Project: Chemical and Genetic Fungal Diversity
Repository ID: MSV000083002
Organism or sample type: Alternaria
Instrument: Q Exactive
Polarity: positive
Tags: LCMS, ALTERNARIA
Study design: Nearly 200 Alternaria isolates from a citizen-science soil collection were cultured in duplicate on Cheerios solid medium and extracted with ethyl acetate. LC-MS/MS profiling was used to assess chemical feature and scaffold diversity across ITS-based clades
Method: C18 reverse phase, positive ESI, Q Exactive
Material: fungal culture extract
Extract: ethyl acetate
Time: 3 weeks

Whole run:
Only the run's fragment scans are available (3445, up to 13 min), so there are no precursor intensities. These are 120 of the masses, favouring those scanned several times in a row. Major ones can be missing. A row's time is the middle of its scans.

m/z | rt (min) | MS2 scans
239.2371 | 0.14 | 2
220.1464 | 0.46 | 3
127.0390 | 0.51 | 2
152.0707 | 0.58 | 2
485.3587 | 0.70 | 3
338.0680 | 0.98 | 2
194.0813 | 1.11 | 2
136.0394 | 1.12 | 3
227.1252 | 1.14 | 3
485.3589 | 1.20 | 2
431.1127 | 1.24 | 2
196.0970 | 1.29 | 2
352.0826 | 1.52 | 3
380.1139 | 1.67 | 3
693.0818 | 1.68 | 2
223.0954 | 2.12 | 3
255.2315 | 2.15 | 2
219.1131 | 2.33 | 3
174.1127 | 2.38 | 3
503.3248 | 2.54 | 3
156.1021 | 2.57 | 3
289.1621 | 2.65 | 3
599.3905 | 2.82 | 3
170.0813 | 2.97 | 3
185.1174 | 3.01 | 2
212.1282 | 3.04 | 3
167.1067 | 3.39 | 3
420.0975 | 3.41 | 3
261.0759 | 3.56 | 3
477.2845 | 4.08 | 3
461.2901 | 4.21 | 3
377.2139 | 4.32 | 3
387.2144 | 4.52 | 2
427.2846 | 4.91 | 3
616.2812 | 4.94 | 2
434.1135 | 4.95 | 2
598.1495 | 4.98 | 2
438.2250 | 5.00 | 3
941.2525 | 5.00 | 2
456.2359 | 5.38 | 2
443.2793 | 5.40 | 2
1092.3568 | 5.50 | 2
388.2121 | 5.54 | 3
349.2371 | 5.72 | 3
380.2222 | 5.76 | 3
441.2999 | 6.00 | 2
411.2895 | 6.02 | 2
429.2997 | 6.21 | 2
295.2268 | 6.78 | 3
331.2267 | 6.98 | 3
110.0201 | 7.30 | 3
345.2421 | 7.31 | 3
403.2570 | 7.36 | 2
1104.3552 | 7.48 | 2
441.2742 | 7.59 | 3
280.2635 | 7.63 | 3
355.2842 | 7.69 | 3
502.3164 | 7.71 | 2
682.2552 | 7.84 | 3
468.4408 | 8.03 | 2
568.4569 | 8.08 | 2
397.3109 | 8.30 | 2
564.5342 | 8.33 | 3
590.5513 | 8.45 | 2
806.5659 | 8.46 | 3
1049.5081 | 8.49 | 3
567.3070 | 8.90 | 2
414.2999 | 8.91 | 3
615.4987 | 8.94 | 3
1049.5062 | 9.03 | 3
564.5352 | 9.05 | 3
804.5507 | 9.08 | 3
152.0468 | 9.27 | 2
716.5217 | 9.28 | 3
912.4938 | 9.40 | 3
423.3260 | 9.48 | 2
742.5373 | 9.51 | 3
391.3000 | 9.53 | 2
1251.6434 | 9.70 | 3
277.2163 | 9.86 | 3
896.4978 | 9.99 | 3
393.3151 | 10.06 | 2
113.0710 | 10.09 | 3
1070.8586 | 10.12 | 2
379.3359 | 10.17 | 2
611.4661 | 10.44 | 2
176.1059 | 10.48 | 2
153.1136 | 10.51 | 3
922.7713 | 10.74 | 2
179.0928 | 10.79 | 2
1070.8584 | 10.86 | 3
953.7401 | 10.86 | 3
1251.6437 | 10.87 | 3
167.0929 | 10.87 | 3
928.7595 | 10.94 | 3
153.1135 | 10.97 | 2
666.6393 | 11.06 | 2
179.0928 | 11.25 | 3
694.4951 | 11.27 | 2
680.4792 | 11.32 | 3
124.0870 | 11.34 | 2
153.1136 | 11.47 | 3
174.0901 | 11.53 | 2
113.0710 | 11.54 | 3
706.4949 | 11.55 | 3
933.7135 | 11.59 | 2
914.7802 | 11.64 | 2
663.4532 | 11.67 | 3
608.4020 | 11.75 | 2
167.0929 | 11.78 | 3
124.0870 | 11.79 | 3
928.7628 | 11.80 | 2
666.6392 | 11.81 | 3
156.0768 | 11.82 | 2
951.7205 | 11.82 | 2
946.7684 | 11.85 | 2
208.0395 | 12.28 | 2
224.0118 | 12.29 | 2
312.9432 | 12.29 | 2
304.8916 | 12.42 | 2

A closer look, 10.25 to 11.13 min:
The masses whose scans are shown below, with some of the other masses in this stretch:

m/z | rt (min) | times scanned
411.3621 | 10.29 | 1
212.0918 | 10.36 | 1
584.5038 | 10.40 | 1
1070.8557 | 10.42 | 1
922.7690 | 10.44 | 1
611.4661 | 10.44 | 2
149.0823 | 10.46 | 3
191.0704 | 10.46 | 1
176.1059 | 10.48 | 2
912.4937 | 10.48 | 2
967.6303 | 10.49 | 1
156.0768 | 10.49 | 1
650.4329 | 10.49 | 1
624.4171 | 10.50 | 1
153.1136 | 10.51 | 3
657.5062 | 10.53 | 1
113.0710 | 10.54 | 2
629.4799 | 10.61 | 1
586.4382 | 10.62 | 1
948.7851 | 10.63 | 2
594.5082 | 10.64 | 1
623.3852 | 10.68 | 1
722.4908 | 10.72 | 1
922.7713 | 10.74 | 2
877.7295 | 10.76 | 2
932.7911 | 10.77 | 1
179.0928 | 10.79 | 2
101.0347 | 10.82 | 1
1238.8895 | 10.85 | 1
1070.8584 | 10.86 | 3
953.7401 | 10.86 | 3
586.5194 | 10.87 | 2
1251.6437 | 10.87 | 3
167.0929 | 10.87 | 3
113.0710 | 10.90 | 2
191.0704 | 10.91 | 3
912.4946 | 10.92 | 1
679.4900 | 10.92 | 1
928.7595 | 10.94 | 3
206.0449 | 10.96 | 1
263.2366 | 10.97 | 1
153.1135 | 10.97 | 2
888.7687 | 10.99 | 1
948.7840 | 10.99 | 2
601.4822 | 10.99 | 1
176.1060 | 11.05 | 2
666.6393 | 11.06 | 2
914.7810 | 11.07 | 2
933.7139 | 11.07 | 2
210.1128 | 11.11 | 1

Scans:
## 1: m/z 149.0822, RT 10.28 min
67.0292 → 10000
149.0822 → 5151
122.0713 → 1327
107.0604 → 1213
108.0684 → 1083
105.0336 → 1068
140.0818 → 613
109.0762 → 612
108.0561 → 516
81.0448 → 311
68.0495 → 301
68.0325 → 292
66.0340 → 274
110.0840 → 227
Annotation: C7H9N4+; most likely C7H8N4 as [M+H]+. No structure assigned.
Structure candidates for C7H8N4 [M+H]+, most likely first:
18% (4,6-Dimethylpyrimidin-2-yl)cyanamide, Cc1cc(C)nc(NC#N)n1
10% (2,6-dimethylpyrimidin-4-yl)cyanamide, Cc1cc(NC#N)nc(C)n1
6% 5,7-dimethyl-[1,2,4]triazolo[1,5-a]pyrimidine, Cc1cc(C)n2ncnc2n1
66% none of these
Peak formulas, by exact mass:
149.0822 C7H9N4+ precursor
122.0713 C6H8N3+ loss of HCN
109.0762 C6H9N2+ loss of CN2
108.0684 C6H8N2+•
108.0561 C5H6N3+ loss of C2H3N
107.0604 C6H7N2+ loss of CH2N2
67.0292 C3H3N2+ loss of C4H6N2

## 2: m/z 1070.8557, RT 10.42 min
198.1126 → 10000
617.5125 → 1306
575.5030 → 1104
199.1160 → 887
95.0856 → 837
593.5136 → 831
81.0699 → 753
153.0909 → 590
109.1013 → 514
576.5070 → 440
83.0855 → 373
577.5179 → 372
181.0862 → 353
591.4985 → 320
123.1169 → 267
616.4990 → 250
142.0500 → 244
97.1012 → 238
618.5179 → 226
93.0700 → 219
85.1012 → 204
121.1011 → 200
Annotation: Low-mass fragments fit 109.1013 C8H13+, 95.0856 C7H11+, 81.0699 C6H9+. No formula scored well. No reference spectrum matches.

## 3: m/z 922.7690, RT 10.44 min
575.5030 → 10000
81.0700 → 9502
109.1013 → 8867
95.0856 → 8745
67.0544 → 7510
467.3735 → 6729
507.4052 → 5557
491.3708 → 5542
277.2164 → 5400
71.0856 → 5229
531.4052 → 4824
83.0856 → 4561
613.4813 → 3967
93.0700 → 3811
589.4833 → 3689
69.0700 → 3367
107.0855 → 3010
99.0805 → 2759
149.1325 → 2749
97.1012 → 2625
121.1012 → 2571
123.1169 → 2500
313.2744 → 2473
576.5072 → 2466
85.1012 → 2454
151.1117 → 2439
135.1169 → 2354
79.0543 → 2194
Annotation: Ion formula probably C55H104NO9+.
Peak formulas, by exact mass:
589.4833 C37H65O5+
575.5030 C37H67O4+
507.4052 C31H55O5+
467.3735 C28H51O5+
313.2744 C19H37O3+
277.2164 C18H29O2+
151.1117 C10H15O+
149.1325 C11H17+
135.1169 C10H15+
123.1169 C9H15+
121.1012 C9H13+
109.1013 C8H13+
107.0855 C8H11+
99.0805 C6H11O+
97.1012 C7H13+
95.0856 C7H11+
93.0700 C7H9+
85.1012 C6H13+
83.0856 C6H11+
81.0700 C6H9+
79.0543 C6H7+
71.0856 C5H11+
69.0700 C5H9+
67.0544 C5H7+

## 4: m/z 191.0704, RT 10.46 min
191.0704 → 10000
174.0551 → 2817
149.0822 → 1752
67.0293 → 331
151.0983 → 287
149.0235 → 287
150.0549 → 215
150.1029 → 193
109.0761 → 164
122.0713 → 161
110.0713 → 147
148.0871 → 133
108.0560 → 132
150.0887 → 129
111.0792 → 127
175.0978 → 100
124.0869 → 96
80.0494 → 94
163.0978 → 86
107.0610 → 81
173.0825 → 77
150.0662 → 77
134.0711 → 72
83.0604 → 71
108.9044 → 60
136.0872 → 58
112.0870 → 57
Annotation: Ion formula C11H11O3+; adduct and structure open. This ion alone may not settle the call.

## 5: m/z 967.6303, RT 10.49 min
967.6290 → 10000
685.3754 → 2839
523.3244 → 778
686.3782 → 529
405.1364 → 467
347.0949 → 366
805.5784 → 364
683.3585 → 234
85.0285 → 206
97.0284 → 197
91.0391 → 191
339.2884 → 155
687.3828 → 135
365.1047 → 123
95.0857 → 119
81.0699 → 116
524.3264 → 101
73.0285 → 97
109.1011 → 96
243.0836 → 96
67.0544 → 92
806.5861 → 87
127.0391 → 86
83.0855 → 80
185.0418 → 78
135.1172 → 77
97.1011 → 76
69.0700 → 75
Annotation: Precursor loses C6H10O5 to 805.5784. Low-mass fragments fit 97.0284 C5H5O2+, 91.0391 C3H7O3+, 85.0285 C4H5O2+. No formula scored well. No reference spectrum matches.

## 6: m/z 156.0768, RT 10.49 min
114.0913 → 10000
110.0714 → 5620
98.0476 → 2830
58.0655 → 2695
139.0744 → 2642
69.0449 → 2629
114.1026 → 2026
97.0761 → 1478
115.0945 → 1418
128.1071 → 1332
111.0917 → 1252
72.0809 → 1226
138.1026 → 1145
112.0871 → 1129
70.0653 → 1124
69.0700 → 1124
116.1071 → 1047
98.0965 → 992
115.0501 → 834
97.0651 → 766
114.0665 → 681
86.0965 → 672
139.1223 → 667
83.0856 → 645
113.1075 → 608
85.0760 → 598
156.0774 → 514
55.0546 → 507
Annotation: Ion formula C6H10N3O2+; adduct and structure open.
Peak formulas, by exact mass:
156.0774 C6H10N3O2+ precursor
139.0744 C6H9N3O+•
115.0501 C4H7N2O2+ loss of C2H3N
114.0665 C4H8N3O+ loss of C2H2O
112.0871 C5H10N3+ loss of CO2
110.0714 C5H8N3+ loss of CH2O2
97.0761 C5H9N2+ loss of CHNO2
85.0760 C4H9N2+ loss of C2HNO2
72.0809 C4H10N+ loss of C2N2O2
70.0653 C4H8N+ loss of C2H2N2O2
69.0700 C5H9+ loss of CHN3O2
69.0449 C3H5N2+ loss of C3H5NO2
58.0655 C3H8N+ loss of C3H2N2O2
55.0546 C4H7+ loss of C2H3N3O2

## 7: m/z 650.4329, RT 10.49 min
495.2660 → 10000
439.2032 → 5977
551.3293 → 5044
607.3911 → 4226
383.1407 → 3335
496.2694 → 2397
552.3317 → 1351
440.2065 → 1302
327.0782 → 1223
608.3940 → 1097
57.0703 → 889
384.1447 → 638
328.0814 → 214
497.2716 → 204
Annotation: Low-mass fragments fit 57.0703 C4H9+. Tentative formulas, best first: C40H61NO4P+ 0.27. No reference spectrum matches.

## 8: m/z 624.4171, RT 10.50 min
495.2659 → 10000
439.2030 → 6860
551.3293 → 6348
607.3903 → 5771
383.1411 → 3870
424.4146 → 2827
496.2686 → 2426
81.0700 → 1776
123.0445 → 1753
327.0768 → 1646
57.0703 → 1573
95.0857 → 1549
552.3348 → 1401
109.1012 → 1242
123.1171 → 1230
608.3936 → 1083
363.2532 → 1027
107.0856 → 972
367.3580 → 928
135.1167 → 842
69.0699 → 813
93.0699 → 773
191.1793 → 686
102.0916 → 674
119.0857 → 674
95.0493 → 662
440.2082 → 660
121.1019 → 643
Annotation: Ion formula probably C38H59NO4P+. This ion alone may not settle the call.
Peak formulas, by exact mass:
607.3903 C38H56O4P+ loss of NH3
551.3293 C34H48O4P+ loss of C4H11N
495.2659 C30H40O4P+ loss of C8H19N
439.2030 C26H32O4P+ loss of C12H27N
383.1411 C22H24O4P+
191.1793 C14H23+
135.1167 C10H15+
123.1171 C9H15+
121.1019 C9H13+
119.0857 C9H11+
109.1012 C8H13+
107.0856 C8H11+
95.0857 C7H11+
95.0493 C6H7O+
93.0699 C7H9+
81.0700 C6H9+
69.0699 C5H9+
57.0703 C4H9+

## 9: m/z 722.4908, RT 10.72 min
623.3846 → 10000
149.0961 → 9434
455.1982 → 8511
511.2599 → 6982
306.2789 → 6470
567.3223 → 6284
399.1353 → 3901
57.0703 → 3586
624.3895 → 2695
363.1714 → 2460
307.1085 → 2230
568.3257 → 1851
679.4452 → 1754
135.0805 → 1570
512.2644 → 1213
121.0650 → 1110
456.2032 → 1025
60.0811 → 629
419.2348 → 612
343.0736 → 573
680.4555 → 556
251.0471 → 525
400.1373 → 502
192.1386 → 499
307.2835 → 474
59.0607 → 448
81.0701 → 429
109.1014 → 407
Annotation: Low-mass fragments fit 149.0961 C10H13O+, 135.0805 C9H11O+, 121.0650 C8H9O+, 60.0811 C3H10N+, 57.0703 C4H9+. Tentative formulas, best first: C44H69NO5P+ 0.11. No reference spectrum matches.

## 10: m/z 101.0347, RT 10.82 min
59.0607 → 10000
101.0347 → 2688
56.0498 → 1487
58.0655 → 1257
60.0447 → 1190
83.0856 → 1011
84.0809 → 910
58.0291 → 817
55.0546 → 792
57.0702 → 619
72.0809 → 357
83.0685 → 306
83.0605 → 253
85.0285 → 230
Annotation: C3H5N2O2+; most likely C3H4N2O2 as [M+H]+. No structure assigned. Some main peaks are unassigned, so the spectrum may be mixed.

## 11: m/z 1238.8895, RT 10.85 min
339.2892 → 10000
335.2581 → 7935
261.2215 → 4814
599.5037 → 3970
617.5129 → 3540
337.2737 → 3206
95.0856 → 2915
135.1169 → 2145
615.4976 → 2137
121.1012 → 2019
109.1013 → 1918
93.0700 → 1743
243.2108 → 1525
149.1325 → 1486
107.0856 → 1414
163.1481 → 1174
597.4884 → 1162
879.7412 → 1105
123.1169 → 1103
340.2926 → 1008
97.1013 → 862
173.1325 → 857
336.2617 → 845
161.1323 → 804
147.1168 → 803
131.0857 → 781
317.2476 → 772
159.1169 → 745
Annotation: Low-mass fragments fit 173.1325 C13H17+, 163.1481 C12H19+, 161.1323 C12H17+, 159.1169 C12H15+, 149.1325 C11H17+, 147.1168 C11H15+, 135.1169 C10H15+, 131.0857 C10H11+, 123.1169 C9H15+, 121.1012 C9H13+, 109.1013 C8H13+, 107.0856 C8H11+, 97.1013 C7H13+, 95.0856 C7H11+, 93.0700 C7H9+. No formula scored well. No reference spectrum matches.

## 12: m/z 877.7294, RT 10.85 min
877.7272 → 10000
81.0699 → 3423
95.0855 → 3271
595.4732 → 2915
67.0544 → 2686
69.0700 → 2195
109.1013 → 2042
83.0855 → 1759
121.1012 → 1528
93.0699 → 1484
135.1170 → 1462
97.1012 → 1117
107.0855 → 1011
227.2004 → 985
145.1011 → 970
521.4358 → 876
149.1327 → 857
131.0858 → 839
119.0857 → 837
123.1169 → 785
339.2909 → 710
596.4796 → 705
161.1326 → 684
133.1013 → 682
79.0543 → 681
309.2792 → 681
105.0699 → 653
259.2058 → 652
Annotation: Ion formula probably C57H97O6+.
Peak formulas, by exact mass:
877.7272 C57H97O6+ precursor
595.4732 C39H63O4+
521.4358 C36H57O2+
309.2792 C20H37O2+
259.2058 C18H27O+
227.2004 C14H27O2+
161.1326 C12H17+
149.1327 C11H17+
145.1011 C11H13+
135.1170 C10H15+
133.1013 C10H13+
131.0858 C10H11+
123.1169 C9H15+
121.1012 C9H13+
119.0857 C9H11+
109.1013 C8H13+
107.0855 C8H11+
105.0699 C8H9+
97.1012 C7H13+
95.0855 C7H11+
93.0699 C7H9+
83.0855 C6H11+
81.0699 C6H9+
79.0543 C6H7+
69.0700 C5H9+
67.0544 C5H7+

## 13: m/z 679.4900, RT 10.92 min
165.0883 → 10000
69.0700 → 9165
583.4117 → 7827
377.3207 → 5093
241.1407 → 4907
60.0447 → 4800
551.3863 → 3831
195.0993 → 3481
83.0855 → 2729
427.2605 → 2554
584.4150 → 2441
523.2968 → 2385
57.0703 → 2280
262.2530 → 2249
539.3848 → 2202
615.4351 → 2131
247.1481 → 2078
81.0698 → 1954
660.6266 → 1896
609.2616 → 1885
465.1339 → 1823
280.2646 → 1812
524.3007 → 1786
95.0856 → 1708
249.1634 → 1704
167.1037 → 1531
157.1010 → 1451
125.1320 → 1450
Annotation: Low-mass fragments fit 157.1010 C12H13+, 125.1320 C9H17+, 95.0856 C7H11+, 83.0855 C6H11+, 81.0698 C6H9+, 69.0700 C5H9+, 60.0447 C2H6NO+, 57.0703 C4H9+. No formula scored well. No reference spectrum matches.

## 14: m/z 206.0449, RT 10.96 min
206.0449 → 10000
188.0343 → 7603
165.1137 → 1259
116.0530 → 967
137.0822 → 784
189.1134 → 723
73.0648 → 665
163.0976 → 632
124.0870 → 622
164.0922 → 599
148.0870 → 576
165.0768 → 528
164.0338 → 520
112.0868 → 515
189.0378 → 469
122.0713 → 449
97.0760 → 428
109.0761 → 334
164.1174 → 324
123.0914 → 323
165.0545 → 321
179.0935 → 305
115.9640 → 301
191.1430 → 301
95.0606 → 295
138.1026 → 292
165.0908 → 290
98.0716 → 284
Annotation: Precursor loses H2O to 188.0343. Tentative formulas, best first: C10H8NO4+ 0.65. If right, neutral C10H7NO4, [M+H]+. Assuming C10H8NO4+: assigned product ions: 188.0343 C10H6NO3+, 164.0338 C8H6NO3+. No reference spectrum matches.

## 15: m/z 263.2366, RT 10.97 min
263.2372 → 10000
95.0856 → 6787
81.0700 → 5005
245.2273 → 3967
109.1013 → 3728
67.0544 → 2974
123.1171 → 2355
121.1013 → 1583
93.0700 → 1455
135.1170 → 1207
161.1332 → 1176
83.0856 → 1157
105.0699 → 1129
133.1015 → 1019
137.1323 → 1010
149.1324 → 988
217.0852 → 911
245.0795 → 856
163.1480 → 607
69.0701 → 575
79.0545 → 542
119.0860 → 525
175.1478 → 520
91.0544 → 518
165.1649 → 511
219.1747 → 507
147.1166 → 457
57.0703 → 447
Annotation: Ion formula C18H31O+; adduct and structure open. Likely class: Fatty Acyls.
Peak formulas, by exact mass:
263.2372 C18H31O+ precursor
245.2273 C18H29+ loss of H2O
219.1747 C15H23O+ loss of C3H8
175.1478 C13H19+ loss of C5H12O
163.1480 C12H19+ loss of C6H12O
161.1332 C12H17+ loss of C6H14O
149.1324 C11H17+ loss of C7H14O
147.1166 C11H15+ loss of C7H16O
137.1323 C10H17+ loss of C8H14O
135.1170 C10H15+ loss of C8H16O
133.1015 C10H13+ loss of C8H18O
123.1171 C9H15+ loss of C9H16O
121.1013 C9H13+ loss of C9H18O
119.0860 C9H11+ loss of C9H20O
109.1013 C8H13+ loss of C10H18O
105.0699 C8H9+ loss of C10H22O
95.0856 C7H11+ loss of C11H20O
93.0700 C7H9+ loss of C11H22O
91.0544 C7H7+ loss of C11H24O
83.0856 C6H11+ loss of C12H20O
81.0700 C6H9+ loss of C12H22O
79.0545 C6H7+ loss of C12H24O
69.0701 C5H9+ loss of C13H22O
67.0544 C5H7+ loss of C13H24O
57.0703 C4H9+

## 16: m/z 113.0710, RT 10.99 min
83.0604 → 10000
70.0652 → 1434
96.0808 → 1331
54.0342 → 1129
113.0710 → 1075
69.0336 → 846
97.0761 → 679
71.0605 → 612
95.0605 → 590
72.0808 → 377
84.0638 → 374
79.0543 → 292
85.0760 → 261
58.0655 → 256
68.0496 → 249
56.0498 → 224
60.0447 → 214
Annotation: C5H9N2O+; most likely C5H8N2O as [M+H]+. No structure assigned.
Peak formulas, by exact mass:
113.0710 C5H9N2O+ precursor
95.0605 C5H7N2+ loss of H2O
83.0604 C4H7N2+ loss of CH2O
71.0605 C3H7N2+ loss of C2H2O
70.0652 C4H8N+ loss of HNCO
69.0336 C4H5O+ loss of CH4N2
54.0342 C3H4N+ loss of C2H5NO

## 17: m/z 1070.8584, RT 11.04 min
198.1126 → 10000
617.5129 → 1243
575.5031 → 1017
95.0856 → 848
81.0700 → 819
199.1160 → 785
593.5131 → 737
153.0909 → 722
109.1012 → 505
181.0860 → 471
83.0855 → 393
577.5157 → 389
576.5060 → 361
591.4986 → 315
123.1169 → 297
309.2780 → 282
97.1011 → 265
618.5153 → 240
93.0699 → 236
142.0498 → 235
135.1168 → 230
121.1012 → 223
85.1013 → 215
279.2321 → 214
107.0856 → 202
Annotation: Low-mass fragments fit 109.1012 C8H13+, 95.0856 C7H11+, 81.0700 C6H9+. No formula scored well. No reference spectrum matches.

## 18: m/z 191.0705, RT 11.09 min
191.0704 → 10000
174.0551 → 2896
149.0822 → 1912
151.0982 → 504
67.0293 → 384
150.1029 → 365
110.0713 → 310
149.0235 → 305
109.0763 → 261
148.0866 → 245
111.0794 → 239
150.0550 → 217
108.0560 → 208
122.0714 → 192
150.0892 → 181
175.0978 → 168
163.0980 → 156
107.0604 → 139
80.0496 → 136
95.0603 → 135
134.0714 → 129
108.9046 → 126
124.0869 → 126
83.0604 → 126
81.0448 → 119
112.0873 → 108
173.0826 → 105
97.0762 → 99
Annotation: Ion formula probably C11H11O3+. This ion alone may not settle the call.

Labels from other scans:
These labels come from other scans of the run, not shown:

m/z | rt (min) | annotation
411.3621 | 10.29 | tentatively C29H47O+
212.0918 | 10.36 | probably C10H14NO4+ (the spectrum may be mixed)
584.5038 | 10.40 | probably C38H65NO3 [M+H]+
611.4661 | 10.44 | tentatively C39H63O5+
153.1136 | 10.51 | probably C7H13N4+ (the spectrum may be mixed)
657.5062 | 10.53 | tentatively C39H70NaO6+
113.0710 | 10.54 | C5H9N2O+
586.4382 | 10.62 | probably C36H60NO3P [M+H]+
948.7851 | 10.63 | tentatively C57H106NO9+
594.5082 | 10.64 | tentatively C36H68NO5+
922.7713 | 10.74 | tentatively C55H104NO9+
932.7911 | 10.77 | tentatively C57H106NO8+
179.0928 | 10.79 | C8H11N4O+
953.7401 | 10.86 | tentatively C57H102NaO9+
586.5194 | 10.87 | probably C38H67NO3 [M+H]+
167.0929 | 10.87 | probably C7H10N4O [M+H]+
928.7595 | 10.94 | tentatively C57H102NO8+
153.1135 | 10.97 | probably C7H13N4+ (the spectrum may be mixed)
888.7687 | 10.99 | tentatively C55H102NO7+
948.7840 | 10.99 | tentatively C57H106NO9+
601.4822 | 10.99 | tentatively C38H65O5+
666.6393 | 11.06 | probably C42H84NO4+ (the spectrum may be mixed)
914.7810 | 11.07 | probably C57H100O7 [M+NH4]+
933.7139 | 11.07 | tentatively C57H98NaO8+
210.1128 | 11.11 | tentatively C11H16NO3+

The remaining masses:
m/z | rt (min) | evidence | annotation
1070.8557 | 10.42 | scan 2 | unlabelled
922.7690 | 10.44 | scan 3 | tentatively C55H104NO9+
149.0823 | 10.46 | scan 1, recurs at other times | probably C7H8N4 [M+H]+ (perhaps background, or a peak's tail)
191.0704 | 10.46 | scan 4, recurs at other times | probably C11H11O3+ (perhaps background, or a peak's tail)
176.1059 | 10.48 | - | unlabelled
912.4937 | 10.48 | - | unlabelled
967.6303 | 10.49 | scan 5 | unlabelled
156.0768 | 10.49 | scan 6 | C6H10N3O2+
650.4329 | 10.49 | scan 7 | unlabelled
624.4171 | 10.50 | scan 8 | tentatively C38H59NO4P+
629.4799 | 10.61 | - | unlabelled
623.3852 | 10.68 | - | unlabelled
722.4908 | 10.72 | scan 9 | unlabelled
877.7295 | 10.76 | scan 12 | tentatively C57H97O6+
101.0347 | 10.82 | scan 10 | probably C3H4N2O2 [M+H]+ (the spectrum may be mixed)
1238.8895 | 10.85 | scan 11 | unlabelled
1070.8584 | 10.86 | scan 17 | unlabelled
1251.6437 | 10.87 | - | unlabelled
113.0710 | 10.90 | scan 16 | probably C5H8N2O [M+H]+
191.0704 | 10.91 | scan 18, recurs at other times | tentatively C11H11O3+ (perhaps background, or a peak's tail)
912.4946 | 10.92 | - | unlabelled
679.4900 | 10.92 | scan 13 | unlabelled
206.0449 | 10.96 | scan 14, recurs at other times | unlabelled (perhaps background, or a peak's tail)
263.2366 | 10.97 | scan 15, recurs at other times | C18H31O+ (perhaps background, or a peak's tail)
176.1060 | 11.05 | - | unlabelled